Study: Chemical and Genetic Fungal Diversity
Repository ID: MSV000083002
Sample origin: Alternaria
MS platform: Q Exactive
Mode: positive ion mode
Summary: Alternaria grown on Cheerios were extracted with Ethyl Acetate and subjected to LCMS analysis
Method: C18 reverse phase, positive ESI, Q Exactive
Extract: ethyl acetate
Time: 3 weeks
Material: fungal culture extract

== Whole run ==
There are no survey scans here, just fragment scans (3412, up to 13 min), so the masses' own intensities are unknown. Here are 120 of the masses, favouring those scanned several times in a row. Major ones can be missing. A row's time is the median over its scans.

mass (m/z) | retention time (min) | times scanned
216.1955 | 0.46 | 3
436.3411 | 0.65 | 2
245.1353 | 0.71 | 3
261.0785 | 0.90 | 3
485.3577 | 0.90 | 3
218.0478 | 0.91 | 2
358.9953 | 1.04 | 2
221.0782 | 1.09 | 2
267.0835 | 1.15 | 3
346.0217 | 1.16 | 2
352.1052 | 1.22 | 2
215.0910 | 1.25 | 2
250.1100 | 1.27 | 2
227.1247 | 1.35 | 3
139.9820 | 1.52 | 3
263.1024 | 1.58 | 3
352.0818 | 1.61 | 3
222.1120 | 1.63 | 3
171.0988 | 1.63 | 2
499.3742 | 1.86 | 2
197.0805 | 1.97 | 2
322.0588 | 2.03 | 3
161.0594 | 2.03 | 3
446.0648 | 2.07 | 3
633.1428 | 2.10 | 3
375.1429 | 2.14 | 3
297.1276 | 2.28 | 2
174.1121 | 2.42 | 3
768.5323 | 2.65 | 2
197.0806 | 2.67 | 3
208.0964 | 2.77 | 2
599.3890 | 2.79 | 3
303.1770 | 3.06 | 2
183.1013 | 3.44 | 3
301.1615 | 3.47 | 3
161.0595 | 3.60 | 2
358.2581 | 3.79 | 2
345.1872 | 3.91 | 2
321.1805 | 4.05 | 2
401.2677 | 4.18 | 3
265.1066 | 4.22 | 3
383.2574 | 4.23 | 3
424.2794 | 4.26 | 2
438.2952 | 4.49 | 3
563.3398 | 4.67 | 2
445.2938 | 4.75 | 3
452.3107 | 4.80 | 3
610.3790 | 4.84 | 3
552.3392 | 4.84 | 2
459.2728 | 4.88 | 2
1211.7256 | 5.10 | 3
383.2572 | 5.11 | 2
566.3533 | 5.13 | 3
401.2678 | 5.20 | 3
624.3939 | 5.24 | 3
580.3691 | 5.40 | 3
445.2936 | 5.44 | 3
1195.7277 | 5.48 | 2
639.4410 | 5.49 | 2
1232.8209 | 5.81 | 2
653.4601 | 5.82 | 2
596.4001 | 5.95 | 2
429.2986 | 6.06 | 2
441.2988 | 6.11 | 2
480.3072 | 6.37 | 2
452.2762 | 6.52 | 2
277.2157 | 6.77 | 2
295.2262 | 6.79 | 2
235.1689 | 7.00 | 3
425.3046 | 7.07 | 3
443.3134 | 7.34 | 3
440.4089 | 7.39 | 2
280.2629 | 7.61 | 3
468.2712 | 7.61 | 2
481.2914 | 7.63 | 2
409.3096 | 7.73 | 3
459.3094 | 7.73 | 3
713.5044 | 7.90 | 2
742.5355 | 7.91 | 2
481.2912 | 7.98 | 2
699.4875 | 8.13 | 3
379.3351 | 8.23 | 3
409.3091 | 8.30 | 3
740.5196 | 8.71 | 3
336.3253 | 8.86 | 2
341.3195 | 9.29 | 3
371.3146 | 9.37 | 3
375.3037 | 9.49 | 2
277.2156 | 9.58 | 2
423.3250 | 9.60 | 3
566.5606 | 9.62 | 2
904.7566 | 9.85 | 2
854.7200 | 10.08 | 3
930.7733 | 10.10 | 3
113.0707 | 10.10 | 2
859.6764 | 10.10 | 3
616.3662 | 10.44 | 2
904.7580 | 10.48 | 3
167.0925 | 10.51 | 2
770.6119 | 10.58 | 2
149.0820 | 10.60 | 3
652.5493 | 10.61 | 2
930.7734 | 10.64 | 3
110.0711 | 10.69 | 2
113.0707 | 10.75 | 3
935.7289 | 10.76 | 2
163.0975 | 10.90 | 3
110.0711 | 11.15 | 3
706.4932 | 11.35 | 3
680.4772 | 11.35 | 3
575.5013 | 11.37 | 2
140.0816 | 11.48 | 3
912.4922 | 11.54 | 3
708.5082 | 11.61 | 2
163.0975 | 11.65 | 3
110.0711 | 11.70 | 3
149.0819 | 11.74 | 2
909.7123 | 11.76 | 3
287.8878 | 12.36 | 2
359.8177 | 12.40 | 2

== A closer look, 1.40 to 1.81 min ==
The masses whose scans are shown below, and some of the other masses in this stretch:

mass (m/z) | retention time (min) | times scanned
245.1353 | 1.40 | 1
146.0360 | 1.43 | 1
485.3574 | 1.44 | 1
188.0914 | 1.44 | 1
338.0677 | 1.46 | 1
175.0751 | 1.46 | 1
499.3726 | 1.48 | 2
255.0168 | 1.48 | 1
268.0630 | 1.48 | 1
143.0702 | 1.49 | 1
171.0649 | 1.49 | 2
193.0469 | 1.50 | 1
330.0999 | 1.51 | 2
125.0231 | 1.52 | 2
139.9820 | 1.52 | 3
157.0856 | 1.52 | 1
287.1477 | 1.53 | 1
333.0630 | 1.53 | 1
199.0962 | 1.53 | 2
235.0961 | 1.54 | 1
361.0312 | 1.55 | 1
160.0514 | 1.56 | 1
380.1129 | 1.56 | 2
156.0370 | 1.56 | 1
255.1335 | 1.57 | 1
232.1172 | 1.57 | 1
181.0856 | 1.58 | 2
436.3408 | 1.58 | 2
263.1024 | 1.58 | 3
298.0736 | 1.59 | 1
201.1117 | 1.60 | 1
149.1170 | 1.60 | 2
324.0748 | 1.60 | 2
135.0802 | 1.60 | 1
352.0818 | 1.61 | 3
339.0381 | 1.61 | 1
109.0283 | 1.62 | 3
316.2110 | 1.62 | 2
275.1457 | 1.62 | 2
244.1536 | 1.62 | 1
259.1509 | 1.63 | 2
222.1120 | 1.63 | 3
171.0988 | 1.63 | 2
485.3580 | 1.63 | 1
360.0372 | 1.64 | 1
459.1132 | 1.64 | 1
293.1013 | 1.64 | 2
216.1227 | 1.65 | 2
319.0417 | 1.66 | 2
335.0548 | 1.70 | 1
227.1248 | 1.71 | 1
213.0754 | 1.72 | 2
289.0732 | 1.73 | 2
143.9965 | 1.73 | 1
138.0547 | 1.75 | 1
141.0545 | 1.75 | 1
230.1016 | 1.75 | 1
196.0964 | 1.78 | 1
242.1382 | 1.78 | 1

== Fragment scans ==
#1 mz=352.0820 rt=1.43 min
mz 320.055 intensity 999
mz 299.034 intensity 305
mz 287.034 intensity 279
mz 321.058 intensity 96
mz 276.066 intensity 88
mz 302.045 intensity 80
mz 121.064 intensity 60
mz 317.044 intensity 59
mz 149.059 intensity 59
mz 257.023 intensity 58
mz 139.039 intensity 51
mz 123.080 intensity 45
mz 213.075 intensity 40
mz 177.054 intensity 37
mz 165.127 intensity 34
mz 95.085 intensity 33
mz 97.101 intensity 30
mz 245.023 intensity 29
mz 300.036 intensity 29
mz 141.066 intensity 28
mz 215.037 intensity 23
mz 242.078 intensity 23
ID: Tentatively CC(=O)Nc1ccc(C(O)C(CO)NC(=O)C(Cl)Cl)cc1 (C13H16Cl2N2O4, [M+NH4]+). This scan alone may not settle the call.
Ranked candidates for C13H16Cl2N2O4 [M+NH4]+: CC(=O)Nc1ccc(C(O)C(CO)NC(=O)C(Cl)Cl)cc1, p=61% | other, p=39%
Assigned peaks: 121.064: C8H9O+ | 123.080: C8H11O+ | 139.039: C7H7O3+ | 149.059: C9H9O2+ | 257.023: C11H11Cl2N2O+ | 276.066: C11H16Cl2N3O+ loss of C2H4O3 | 287.034: C12H13Cl2N2O2+ | 299.034: C13H13Cl2N2O2+ loss of 2 H2O + NH3 | 302.045: C12H14Cl2N3O2+ | 317.044: C13H15Cl2N2O3+ loss of H2O + NH3 | 320.055: C12H16Cl2N3O3+ loss of CH4O

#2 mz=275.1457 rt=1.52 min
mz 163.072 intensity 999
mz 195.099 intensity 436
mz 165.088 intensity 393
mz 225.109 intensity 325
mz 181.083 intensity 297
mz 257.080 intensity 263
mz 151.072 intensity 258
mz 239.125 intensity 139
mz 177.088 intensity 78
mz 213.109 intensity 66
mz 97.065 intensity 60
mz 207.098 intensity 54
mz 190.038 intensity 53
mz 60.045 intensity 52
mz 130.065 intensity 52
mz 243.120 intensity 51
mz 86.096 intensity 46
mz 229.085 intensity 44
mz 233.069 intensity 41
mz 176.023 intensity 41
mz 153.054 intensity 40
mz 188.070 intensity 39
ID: Best ion formula, uncertain: C9H19N6O4+.
Ranked candidates for C9H18N6O4 [M+H]+: COCN(CO)c1nc(N)nc(N(CO)COC)n1 (in silico), p=9% | COCN(COC)c1nc(N)nc(N(CO)CO)n1, p=7% | COCNc1nc(NCOC)nc(N(CO)CO)n1, p=4% | other, p=80%
Assigned peaks: 60.045: C2H6NO+ | 86.096: C5H12N+ loss of C4H7N5O4 | 163.072: C6H7N6+ | 165.088: C6H9N6+ | 177.088: C7H9N6+ | 181.083: C6H9N6O+ | 195.099: C7H11N6O+ | 207.098: C8H11N6O+ | 213.109: C7H13N6O2+ loss of C2H6O2 | 225.109: C8H13N6O2+ | 239.125: C9H15N6O2+ loss of 2 H2O | 243.120: C8H15N6O3+ loss of CH4O

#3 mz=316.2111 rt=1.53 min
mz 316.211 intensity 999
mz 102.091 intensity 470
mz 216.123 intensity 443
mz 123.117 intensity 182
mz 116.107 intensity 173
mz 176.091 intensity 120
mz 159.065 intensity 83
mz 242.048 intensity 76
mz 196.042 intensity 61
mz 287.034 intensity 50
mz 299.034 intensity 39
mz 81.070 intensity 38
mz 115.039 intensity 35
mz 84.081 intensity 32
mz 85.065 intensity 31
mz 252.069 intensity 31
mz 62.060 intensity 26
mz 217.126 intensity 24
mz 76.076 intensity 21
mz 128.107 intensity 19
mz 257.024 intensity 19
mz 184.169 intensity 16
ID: [M+H]+ of C16H29NO5; a weak lead is COC(=O)CCC(=O)OCCN1C(C)(C)CC(O)CC1(C)C or something close to it.
Ranked candidates for C16H29NO5 [M+H]+: COC(=O)CCC(=O)OCCN1C(C)(C)CC(O)CC1(C)C, p=16% | C=C(CC(=O)OC)OOCCN1C(C)(C)CC(O)CC1(C)C, p=6% | COC(=O)CCC(=O)OCCN1C(C)(C)CCC(O)C1(C)C, p=5% | COC(=O)CCC(=O)OC1CC(C)(C)N(CCO)C(C)(C)C1 (in silico), p=3% | other, p=70%
Assigned peaks: 62.060: C2H8NO+ | 76.076: C3H10NO+ | 81.070: C6H9+ | 84.081: C5H10N+ | 85.065: C5H9O+ | 102.091: C5H12NO+ | 115.039: C5H7O3+ | 116.107: C6H14NO+ | 123.117: C9H15+ loss of C7H15NO5 | 128.107: C7H14NO+ loss of C9H16O4 | 159.065: C7H11O4+ loss of C9H19NO | 176.091: C7H14NO4+ loss of C9H16O | 216.123: C10H18NO4+ loss of C6H12O | 316.211: precursor

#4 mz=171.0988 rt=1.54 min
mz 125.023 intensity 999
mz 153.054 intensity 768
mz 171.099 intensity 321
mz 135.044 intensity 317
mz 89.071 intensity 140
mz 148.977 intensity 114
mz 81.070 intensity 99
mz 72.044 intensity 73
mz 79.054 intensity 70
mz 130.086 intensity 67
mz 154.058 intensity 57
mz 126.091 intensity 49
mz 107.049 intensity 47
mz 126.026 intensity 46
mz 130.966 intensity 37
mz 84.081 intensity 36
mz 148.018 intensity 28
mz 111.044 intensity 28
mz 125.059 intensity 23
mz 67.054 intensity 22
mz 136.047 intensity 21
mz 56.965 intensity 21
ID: By mass alone: 130.086 C6H12NO2+. Formula: undetermined. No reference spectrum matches.

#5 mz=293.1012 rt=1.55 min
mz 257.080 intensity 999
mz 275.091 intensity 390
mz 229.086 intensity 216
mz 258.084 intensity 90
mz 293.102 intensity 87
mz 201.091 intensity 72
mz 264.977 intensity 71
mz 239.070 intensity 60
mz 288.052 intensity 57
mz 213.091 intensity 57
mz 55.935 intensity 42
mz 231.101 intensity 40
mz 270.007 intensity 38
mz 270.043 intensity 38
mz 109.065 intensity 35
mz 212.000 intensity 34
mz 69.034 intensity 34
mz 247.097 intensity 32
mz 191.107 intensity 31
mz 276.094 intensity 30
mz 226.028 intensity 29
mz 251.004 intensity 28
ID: Level 3: C15H16O6 | [M+H]+ | Altenuene or isomer | O(C)c1cc(O)c2c(c1)C1=CC(O)C(O)CC1(C)OC2=O.
Assigned peaks: 69.034: C4H5O+ | 201.091: C13H13O2+ loss of C2H4O4 | 213.091: C14H13O2+ loss of CH4O4 | 229.086: C14H13O3+ loss of CH2O2 + H2O | 231.101: C14H15O3+ loss of CH2O3 | 239.070: C15H11O3+ loss of 3 H2O | 257.080: C15H13O4+ loss of 2 H2O | 275.091: C15H15O5+ loss of H2O | 293.102: precursor

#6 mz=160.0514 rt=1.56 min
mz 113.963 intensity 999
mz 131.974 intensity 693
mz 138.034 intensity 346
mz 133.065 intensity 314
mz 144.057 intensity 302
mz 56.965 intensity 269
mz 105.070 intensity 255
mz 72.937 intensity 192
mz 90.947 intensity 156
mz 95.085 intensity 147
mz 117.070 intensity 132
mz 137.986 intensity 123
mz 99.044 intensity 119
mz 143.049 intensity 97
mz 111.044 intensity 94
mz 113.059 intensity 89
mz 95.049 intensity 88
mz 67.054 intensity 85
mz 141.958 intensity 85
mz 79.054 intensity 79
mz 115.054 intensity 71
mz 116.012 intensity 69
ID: By mass alone: 115.054 C9H7+, 95.085 C7H11+, 95.049 C6H7O+, 79.054 C6H7+, 67.054 C5H7+. Formula: undetermined. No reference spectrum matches.

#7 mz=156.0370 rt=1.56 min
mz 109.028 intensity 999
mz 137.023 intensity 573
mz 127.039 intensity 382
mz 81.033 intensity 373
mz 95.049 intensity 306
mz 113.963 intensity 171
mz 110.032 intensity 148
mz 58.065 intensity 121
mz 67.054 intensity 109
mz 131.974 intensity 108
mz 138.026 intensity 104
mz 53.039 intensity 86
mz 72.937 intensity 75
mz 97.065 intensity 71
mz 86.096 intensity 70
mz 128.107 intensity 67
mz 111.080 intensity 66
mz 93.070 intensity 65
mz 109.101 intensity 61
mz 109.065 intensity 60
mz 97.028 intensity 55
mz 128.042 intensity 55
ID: Likely formula C7H6O4 ([M+H]+, ion C7H7O4+). What was isolated is the M+1 isotope of that ion.

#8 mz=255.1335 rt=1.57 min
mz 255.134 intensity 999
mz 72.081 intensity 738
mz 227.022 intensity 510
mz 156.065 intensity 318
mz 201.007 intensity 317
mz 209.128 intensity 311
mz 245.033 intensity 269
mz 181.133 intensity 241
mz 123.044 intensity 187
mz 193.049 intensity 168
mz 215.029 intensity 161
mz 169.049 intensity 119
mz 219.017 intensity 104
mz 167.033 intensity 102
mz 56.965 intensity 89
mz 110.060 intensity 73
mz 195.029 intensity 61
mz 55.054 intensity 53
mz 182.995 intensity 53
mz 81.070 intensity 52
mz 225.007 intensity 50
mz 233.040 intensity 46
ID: Likely formula C12H18N2O4 ([M+H]+, ion C12H19N2O4+).
Ranked candidates for C12H18N2O4 [M+H]+: Gramipiperazine A, CC(C)C1NC(=O)C2CCCC(C(=O)O)N2C1=O, p=10% | other, p=90%
Assigned peaks: 55.054: C4H7+ | 72.081: C4H10N+ loss of C8H9NO4 | 81.070: C6H9+ loss of C6H10N2O4 | 110.060: C6H8NO+ loss of C6H11NO3 | 123.044: C7H7O2+ loss of C5H12N2O2 | 156.065: C7H10NO3+ loss of C5H9NO | 167.033: C8H7O4+ loss of C4H12N2 | 169.049: C8H9O4+ loss of C4H10N2 | 181.133: C10H17N2O+ loss of C2H2O3 | 209.128: C11H17N2O2+ loss of CH2O2 | 255.134: precursor

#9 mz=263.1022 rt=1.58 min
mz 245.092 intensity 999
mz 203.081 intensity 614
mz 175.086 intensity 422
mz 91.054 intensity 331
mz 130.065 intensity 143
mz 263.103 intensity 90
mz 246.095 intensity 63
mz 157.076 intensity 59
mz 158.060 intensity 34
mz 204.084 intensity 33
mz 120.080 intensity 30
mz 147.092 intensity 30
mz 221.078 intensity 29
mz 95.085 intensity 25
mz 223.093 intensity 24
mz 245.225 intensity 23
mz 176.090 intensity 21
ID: [M+H]+ of C13H14N2O4; a weak lead is O=C(O)CC1NC(=O)C(Cc2ccccc2)NC1=O or something close to it. Class: Carboxylic acids and derivatives.
Assigned peaks: 91.054: C7H7+ loss of C6H8N2O4 | 130.065: C9H8N+ loss of C4H7NO4 | 157.076: C10H9N2+ loss of C3H6O4 | 175.086: C10H11N2O+ loss of C3H4O3 | 203.081: C11H11N2O2+ loss of C2H4O2 | 245.092: C13H13N2O3+ loss of H2O | 263.103: precursor

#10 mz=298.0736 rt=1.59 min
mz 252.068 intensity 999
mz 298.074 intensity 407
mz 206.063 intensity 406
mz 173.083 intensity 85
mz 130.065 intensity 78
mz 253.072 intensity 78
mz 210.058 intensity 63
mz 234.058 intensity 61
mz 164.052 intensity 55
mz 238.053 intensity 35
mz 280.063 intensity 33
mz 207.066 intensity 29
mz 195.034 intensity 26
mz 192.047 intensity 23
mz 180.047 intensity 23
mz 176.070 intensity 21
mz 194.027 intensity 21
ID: Ion formula C13H16NO5S+; adduct and structure open.
Assigned peaks: 130.065: C9H8N+ loss of C4H8O5S | 164.052: C9H10NS+ loss of C4H6O5 | 206.063: C11H12NOS+ loss of C2H4O4 | 210.058: C10H12NO2S+ loss of C3H4O3 | 234.058: C12H12NO2S+ loss of CH2O2 + H2O | 252.068: C12H14NO3S+ loss of CH2O2 | 298.074: precursor

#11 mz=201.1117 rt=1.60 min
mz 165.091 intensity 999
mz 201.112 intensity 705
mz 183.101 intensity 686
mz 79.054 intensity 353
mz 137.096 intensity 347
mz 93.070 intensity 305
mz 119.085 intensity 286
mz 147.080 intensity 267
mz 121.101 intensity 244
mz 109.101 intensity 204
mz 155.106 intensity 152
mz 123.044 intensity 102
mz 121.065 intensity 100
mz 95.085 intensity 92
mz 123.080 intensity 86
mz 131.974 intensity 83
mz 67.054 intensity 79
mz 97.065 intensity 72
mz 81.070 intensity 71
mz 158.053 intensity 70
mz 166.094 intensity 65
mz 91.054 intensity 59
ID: Ion formula C10H17O4+; adduct and structure open.
Assigned peaks: 67.054: C5H7+ loss of C5H10O4 | 79.054: C6H7+ loss of C4H10O4 | 81.070: C6H9+ loss of C4H8O4 | 91.054: C7H7+ | 93.070: C7H9+ loss of C3H8O4 | 95.085: C7H11+ loss of C3H6O4 | 97.065: C6H9O+ loss of C4H8O3 | 109.101: C8H13+ loss of C2H4O4 | 119.085: C9H11+ | 121.065: C8H9O+ | 121.101: C9H13+ loss of CH4O4 | 123.044: C7H7O2+ | 123.080: C8H11O+ loss of C2H6O3 | 137.096: C9H13O+ loss of CH2O2 + H2O | 147.080: C10H11O+ loss of 3 H2O | 155.106: C9H15O2+ loss of CH2O2 | 165.091: C10H13O2+ loss of 2 H2O | 183.101: C10H15O3+ loss of H2O | 201.112: precursor

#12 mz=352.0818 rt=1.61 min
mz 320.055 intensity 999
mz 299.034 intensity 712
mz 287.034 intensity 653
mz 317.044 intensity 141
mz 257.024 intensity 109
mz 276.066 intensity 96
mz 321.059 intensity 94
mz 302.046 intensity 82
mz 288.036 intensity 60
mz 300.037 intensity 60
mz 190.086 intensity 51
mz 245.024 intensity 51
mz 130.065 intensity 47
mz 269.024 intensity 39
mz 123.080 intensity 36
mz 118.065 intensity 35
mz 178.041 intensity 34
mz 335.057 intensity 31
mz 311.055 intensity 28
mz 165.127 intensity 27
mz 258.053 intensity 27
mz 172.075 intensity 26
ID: Likely formula C14H19NO6S ([M+Na]+, ion C14H19NNaO6S+). Another ion of the same compound would help confirm this.
Assigned peaks: 130.065: C9H8N+ | 190.086: C11H12NO2+ loss of C3H7NaO4S | 245.024: C11H10NaO3S+ loss of C3H9NO3 | 276.066: C12H15NNaO3S+ loss of C2H4O3 | 320.055: C13H15NNaO5S+ loss of CH4O

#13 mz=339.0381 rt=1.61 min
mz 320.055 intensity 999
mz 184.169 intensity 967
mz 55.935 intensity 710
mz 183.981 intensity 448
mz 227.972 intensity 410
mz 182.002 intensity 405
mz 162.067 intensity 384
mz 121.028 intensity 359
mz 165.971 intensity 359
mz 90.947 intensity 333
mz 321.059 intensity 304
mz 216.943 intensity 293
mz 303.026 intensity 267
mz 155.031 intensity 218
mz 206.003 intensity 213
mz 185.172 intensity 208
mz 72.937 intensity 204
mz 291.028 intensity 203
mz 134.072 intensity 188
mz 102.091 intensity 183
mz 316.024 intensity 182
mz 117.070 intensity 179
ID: Likely metal adduct ion.

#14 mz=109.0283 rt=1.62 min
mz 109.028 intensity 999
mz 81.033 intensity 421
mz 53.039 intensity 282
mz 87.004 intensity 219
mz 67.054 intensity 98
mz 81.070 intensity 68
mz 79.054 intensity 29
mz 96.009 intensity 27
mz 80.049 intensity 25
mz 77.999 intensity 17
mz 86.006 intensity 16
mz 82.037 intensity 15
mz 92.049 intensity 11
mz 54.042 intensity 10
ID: Tentatively 5-Hydroxymethyl-2-furancarboxaldehyde, O=Cc1ccc(CO)o1 (C6H6O3, [M+H-H2O]+).
Ranked candidates: 5-Hydroxymethyl-2-furancarboxaldehyde, O=Cc1ccc(CO)o1 as [M+H-H2O]+, p=55% | 1,4-benzoquinone, O=C1C=CC(=O)C=C1 as [M+H]+, p=4% | other, p=41%
Assigned peaks: 53.039: C4H5+ loss of C2O2 | 81.033: C5H5O+ loss of CO | 109.028: precursor

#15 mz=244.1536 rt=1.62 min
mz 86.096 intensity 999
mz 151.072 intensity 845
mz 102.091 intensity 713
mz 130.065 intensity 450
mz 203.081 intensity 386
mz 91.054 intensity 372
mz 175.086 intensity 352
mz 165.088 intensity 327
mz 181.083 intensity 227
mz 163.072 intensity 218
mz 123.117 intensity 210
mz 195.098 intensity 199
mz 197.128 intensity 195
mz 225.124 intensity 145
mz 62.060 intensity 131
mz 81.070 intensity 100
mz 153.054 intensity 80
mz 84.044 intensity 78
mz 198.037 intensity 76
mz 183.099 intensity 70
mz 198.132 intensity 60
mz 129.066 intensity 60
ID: Best ion formula, uncertain: C12H22NO4+.
Assigned peaks: 81.070: C6H9+ loss of C6H13NO4 | 91.054: C7H7+ | 123.117: C9H15+ loss of C3H7NO4

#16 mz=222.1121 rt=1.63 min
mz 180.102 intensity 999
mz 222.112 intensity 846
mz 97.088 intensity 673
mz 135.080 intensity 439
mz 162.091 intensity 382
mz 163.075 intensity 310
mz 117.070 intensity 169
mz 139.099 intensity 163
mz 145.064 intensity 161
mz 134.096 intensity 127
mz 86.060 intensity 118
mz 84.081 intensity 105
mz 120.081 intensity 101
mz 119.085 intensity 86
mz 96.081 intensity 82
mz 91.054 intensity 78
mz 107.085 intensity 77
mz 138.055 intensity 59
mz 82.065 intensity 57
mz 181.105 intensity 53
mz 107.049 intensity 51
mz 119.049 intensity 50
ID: Ion formula C12H16NO3+; adduct and structure open.
Assigned peaks: 82.065: C5H8N+ loss of C7H8O3 | 84.081: C5H10N+ loss of C7H6O3 | 86.060: C4H8NO+ loss of C8H8O2 | 91.054: C7H7+ loss of C5H9NO3 | 96.081: C6H10N+ loss of C6H6O3 | 107.049: C7H7O+ loss of C5H9NO2 | 107.085: C8H11+ loss of C4H5NO3 | 117.070: C9H9+ loss of C3H7NO3 | 119.049: C8H7O+ loss of C4H9NO2 | 119.085: C9H11+ loss of C3H5NO3 | 120.081: C8H10N+ loss of C4H6O3 | 134.096: C9H12N+ loss of C3H4O3 | 135.080: C9H11O+ loss of C3H5NO2 | 138.055: C7H8NO2+ loss of C5H8O | 145.064: C10H9O+ loss of C2H7NO2 | 162.091: C10H12NO+ loss of C2H4O2 | 163.075: C10H11O2+ loss of C2H5NO | 180.102: C10H14NO2+ loss of C2H2O | 222.112: precursor

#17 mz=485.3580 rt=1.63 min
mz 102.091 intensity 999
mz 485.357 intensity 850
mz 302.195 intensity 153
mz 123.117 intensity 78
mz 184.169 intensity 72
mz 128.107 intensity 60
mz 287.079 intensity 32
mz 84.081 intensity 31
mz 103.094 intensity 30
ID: Likely CC1(C)CC(OC(=O)CCC(=O)OC2CC(C)(C)N(CCO)C(C)(C)C2)CC(C)(C)N1CCO (C26H48N2O6, [M+H]+).
Ranked candidates for C26H48N2O6 [M+H]+: CC1(C)CC(OC(=O)CCC(=O)OC2CC(C)(C)N(CCO)C(C)(C)C2)CC(C)(C)N1CCO, p=72% | CCON1C(C)(C)CC(OC(=O)CCC(=O)OC2CC(C)(C)N(OCC)C(C)(C)C2)CC1(C)C, p=4% | other, p=24%
Assigned peaks: 102.091: C5H12NO+ | 123.117: C9H15+ | 128.107: C7H14NO+ | 184.169: C11H22NO+ (piece *C1CC(C)(C)N(CCO)C(C)(C)C1) | 302.195: C15H28NO5+ (piece *OC(=O)CCC(=O)OC1CC(C)(C)N(CCO)C(C)(C)C1) | 485.357: precursor

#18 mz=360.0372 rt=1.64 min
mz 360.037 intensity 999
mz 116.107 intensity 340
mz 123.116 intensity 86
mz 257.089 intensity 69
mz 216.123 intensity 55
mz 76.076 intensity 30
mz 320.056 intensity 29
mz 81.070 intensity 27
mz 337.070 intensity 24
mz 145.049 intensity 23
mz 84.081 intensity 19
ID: By mass alone: 123.116 C9H15+, 116.107 C6H14NO+, 84.081 C5H10N+, 81.070 C6H9+, 76.076 C3H10NO+. Formula candidates: C12H17ClNNaO6P+, score 0.10. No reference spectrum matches.

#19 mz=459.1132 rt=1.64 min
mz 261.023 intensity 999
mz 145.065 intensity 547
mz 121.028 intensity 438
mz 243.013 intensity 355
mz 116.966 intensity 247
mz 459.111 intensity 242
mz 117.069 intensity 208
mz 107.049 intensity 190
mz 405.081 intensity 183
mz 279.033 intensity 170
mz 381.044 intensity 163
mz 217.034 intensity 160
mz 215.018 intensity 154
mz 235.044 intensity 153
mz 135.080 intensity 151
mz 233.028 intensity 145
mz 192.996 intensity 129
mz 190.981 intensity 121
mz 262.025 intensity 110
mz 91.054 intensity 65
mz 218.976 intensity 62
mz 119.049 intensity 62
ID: Likely calcium adduct ion: CaC14H26N3O10Na+.

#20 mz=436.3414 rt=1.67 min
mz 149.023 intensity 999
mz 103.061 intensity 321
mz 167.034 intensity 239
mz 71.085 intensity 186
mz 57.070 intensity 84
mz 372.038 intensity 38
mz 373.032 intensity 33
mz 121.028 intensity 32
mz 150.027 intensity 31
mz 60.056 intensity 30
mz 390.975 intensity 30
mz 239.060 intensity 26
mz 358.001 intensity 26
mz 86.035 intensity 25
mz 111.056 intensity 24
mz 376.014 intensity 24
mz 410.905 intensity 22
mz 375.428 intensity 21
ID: Ion formula C26H46NO4+; adduct and structure open. This scan alone may not settle the call.
Assigned peaks: 57.070: C4H9+ | 71.085: C5H11+ | 149.023: C8H5O3+ | 167.034: C8H7O4+

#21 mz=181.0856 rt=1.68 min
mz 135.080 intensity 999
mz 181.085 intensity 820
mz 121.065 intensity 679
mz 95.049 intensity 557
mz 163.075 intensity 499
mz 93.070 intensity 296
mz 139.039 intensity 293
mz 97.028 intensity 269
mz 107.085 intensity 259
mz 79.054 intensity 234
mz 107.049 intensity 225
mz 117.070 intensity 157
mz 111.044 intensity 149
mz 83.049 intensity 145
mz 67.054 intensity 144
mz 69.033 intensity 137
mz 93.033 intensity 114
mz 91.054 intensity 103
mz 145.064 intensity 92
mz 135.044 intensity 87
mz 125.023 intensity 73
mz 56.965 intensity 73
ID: Ion formula C10H13O3+; adduct and structure open.
Assigned peaks: 67.054: C5H7+ loss of C5H6O3 | 69.033: C4H5O+ loss of C6H8O2 | 79.054: C6H7+ loss of C4H6O3 | 83.049: C5H7O+ loss of C5H6O2 | 91.054: C7H7+ loss of C3H6O3 | 93.033: C6H5O+ loss of C4H8O2 | 93.070: C7H9+ loss of C3H4O3 | 95.049: C6H7O+ loss of C4H6O2 | 97.028: C5H5O2+ loss of C5H8O | 107.049: C7H7O+ loss of C3H6O2 | 107.085: C8H11+ loss of C2H2O3 | 111.044: C6H7O2+ loss of C4H6O | 117.070: C9H9+ loss of CH2O2 + H2O | 121.065: C8H9O+ loss of C2H4O2 | 125.023: C6H5O3+ loss of C4H8 | 135.044: C8H7O2+ loss of C2H6O | 135.080: C9H11O+ loss of CH2O2 | 139.039: C7H7O3+ loss of C3H6 | 145.064: C10H9O+ loss of 2 H2O | 163.075: C10H11O2+ loss of H2O | 181.085: precursor

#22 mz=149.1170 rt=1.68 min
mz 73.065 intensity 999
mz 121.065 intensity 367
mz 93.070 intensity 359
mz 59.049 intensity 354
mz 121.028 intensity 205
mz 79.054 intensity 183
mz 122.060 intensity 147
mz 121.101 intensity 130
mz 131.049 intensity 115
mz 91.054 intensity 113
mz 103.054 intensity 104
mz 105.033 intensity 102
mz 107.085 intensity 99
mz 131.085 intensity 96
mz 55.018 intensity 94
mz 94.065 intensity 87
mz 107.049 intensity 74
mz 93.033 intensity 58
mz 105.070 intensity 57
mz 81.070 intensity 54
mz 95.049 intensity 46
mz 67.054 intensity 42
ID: Likely formula C7H16O3 ([M+H]+, ion C7H17O3+).

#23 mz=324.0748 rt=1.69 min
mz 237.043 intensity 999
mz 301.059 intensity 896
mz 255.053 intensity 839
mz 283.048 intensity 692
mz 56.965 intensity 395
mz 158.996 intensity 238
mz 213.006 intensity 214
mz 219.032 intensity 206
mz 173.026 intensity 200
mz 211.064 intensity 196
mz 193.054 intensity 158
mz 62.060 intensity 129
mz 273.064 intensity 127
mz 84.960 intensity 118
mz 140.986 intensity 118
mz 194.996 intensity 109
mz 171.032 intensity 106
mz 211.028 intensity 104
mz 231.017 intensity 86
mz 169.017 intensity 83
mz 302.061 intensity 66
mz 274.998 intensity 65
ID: Likely metal adduct ion.

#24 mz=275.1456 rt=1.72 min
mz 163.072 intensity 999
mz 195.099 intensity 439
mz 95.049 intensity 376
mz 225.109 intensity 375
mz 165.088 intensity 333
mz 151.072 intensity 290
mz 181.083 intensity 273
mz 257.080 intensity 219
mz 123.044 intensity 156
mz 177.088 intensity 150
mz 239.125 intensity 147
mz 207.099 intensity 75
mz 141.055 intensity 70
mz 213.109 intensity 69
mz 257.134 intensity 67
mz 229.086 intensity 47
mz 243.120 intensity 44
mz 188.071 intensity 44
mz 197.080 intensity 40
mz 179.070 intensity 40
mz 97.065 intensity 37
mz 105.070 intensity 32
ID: Precursor loses 2 H2O to 239.125. By mass alone: 95.049 C6H7O+. Formula candidates: C11H24NaO6+, score 0.25. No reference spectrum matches.

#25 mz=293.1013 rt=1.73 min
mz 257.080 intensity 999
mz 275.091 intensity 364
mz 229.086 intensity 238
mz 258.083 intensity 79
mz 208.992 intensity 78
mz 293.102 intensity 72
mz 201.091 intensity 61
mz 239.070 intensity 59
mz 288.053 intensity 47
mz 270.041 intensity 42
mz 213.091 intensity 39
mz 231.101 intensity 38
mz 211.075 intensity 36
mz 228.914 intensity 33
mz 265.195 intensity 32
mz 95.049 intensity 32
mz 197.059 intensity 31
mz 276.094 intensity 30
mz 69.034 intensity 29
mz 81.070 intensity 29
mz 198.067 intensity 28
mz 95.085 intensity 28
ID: [M+H]+ of C15H16O6. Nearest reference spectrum Altenuene, COc1cc(O)c2c(c1)C1=CC(O)C(O)CC1(C)OC2=O; the fit is partial, so an isomer is as likely.
Assigned peaks: 69.034: C4H5O+ | 213.091: C14H13O2+ loss of CH4O4 | 229.086: C14H13O3+ loss of CH2O2 + H2O | 231.101: C14H15O3+ loss of CH2O3 | 239.070: C15H11O3+ loss of 3 H2O | 257.080: C15H13O4+ loss of 2 H2O | 275.091: C15H15O5+ loss of H2O | 293.102: precursor

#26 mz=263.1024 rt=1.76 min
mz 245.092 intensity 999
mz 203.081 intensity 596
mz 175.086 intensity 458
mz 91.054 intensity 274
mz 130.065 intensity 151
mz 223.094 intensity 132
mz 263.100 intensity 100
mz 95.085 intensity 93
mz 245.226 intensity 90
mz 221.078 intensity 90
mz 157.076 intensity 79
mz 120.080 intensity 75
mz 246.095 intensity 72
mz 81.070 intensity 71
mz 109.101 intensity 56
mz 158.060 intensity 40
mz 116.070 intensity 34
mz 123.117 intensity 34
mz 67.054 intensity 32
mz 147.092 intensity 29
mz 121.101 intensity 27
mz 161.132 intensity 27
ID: Likely formula C13H14N2O4 ([M+H]+, ion C13H15N2O4+). Class: Carboxylic acids and derivatives.
Ranked candidates for C13H14N2O4 [M+H]+: O=C(O)CC1NC(=O)C(Cc2ccccc2)NC1=O, p=46% | other, p=54%
Assigned peaks: 81.070: C6H9+ loss of C7H6N2O4 | 91.054: C7H7+ loss of C6H8N2O4 | 95.085: C7H11+ loss of C6H4N2O4 | 120.080: C8H10N+ loss of C5H5NO4 | 130.065: C9H8N+ loss of C4H7NO4 | 157.076: C10H9N2+ loss of C3H6O4 | 175.086: C10H11N2O+ loss of C3H4O3 | 203.081: C11H11N2O2+ loss of C2H4O2 | 245.092: C13H13N2O3+ loss of H2O | 263.100: precursor

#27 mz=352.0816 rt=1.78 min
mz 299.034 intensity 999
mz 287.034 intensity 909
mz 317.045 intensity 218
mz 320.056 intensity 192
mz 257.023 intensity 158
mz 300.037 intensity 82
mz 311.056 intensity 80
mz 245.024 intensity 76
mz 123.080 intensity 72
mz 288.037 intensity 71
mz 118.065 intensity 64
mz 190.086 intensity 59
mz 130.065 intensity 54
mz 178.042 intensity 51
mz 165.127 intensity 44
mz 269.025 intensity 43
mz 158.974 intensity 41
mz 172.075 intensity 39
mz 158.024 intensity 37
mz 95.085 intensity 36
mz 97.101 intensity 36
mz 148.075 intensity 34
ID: Tentatively CC(=O)Nc1ccc(C(O)C(CO)NC(=O)C(Cl)Cl)cc1 (C13H16Cl2N2O4, [M+NH4]+).
Ranked candidates for C13H16Cl2N2O4 [M+NH4]+: CC(=O)Nc1ccc(C(O)C(CO)NC(=O)C(Cl)Cl)cc1, p=65% | CC(=O)Nc1cccc(C(O)C(CO)NC(=O)C(Cl)Cl)c1 (in silico), p=3% | other, p=32%
Assigned peaks: 118.065: C8H8N+ | 123.080: C8H11O+ | 130.065: C9H8N+ | 165.127: C11H17O+ loss of C2H3Cl2N3O3 | 178.042: C10H9ClN+ | 190.086: C11H12NO2+ | 245.024: C10H11Cl2N2O+ loss of C3H9NO3 | 257.023: C11H11Cl2N2O+ | 269.025: C12H11Cl2N2O+ | 287.034: C12H13Cl2N2O2+ | 299.034: C13H13Cl2N2O2+ loss of 2 H2O + NH3 | 311.056: C11H17Cl2N2O4+ loss of C2H3N | 317.045: C13H15Cl2N2O3+ loss of H2O + NH3 | 320.056: C12H16Cl2N3O3+ loss of CH4O

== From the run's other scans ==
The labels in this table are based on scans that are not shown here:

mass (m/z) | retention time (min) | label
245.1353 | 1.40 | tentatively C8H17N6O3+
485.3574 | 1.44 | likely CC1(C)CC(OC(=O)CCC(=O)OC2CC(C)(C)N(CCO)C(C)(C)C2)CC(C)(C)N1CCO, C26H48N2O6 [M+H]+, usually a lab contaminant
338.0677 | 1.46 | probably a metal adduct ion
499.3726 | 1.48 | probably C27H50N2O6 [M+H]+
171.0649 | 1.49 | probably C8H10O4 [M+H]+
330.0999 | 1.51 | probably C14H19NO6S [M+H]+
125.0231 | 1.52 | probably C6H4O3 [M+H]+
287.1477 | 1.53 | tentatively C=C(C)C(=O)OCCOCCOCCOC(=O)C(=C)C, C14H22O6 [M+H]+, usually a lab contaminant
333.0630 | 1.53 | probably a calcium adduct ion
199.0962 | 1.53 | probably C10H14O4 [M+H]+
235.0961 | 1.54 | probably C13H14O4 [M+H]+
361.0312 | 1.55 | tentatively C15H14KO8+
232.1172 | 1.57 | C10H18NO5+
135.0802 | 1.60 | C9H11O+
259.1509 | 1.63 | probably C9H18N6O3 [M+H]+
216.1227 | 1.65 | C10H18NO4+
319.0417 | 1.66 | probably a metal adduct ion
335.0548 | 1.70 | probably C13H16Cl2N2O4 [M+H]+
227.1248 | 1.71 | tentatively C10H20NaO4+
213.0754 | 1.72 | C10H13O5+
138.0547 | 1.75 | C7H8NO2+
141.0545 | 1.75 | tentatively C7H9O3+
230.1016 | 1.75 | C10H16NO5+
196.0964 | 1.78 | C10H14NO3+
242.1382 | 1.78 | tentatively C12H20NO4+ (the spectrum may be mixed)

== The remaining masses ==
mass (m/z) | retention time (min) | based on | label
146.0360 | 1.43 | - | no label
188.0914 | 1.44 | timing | probably [M+NH4]+ of the molecule that gives 171.0649 (C8H10O4)
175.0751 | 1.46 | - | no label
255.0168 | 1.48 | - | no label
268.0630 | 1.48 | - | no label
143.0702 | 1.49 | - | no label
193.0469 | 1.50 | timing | probably [M+Na]+ of the molecule that gives 171.0649 (C8H10O4)
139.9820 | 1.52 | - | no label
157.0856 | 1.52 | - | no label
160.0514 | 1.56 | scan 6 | no label
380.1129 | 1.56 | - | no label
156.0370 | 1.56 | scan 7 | perhaps an isotope peak of C7H7O4+
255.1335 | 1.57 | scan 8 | probably C12H18N2O4 [M+H]+
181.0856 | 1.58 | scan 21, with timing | probably [M+H-H2O]+ of the molecule that gives 199.0962 (C10H14O4)
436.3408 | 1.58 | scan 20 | probably C26H46NO4+
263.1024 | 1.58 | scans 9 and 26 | tentatively O=C(O)CC1NC(=O)C(Cc2ccccc2)NC1=O or an isomer, C13H14N2O4 [M+H]+
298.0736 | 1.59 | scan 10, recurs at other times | C13H16NO5S+ (perhaps background, or a peak's tail)
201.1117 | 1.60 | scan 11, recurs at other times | C10H17O4+ (perhaps background, or a peak's tail)
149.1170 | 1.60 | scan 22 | probably C7H16O3 [M+H]+
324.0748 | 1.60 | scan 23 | probably a metal adduct ion
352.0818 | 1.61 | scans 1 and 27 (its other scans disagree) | tentatively CC(=O)Nc1ccc(C(O)C(CO)NC(=O)C(Cl)Cl)cc1, C13H16Cl2N2O4 [M+NH4]+
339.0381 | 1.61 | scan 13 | probably a metal adduct ion
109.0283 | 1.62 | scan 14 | tentatively 5-Hydroxymethyl-2-furancarboxaldehyde, C6H6O3 [M+H-H2O]+
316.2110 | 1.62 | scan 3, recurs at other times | tentatively COC(=O)CCC(=O)OCCN1C(C)(C)CC(O)CC1(C)C or an isomer, C16H29NO5 [M+H]+, usually a lab contaminant (perhaps background, or a peak's tail)
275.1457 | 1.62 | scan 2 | tentatively C9H19N6O4+
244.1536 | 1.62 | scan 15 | tentatively C12H22NO4+
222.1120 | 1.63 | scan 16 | C12H16NO3+
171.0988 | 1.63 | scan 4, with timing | probably [M+Na]+ of the molecule that gives 149.1170 (C7H16O3)
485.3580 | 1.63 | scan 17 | likely CC1(C)CC(OC(=O)CCC(=O)OC2CC(C)(C)N(CCO)C(C)(C)C2)CC(C)(C)N1CCO, C26H48N2O6 [M+H]+, usually a lab contaminant
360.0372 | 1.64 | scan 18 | no label
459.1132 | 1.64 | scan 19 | probably a calcium adduct ion
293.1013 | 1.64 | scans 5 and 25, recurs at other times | tentatively Altenuene or an isomer, C15H16O6 [M+H]+ (perhaps background, or a peak's tail)
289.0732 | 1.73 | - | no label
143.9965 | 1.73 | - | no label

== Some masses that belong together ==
- At 1.49 min, 3 masses probably come from one molecule, C8H10O4: 171.0649 [M+H]+, 193.0469 [M+Na]+ and 188.0914 [M+NH4]+.
- At 1.53 min, 2 masses probably come from one molecule, C10H14O4: 199.0962 [M+H]+ and 181.0856 [M+H-H2O]+.
- At 1.60 min, 2 masses probably come from one molecule, C7H16O3: 149.1170 [M+H]+ and 171.0988 [M+Na]+.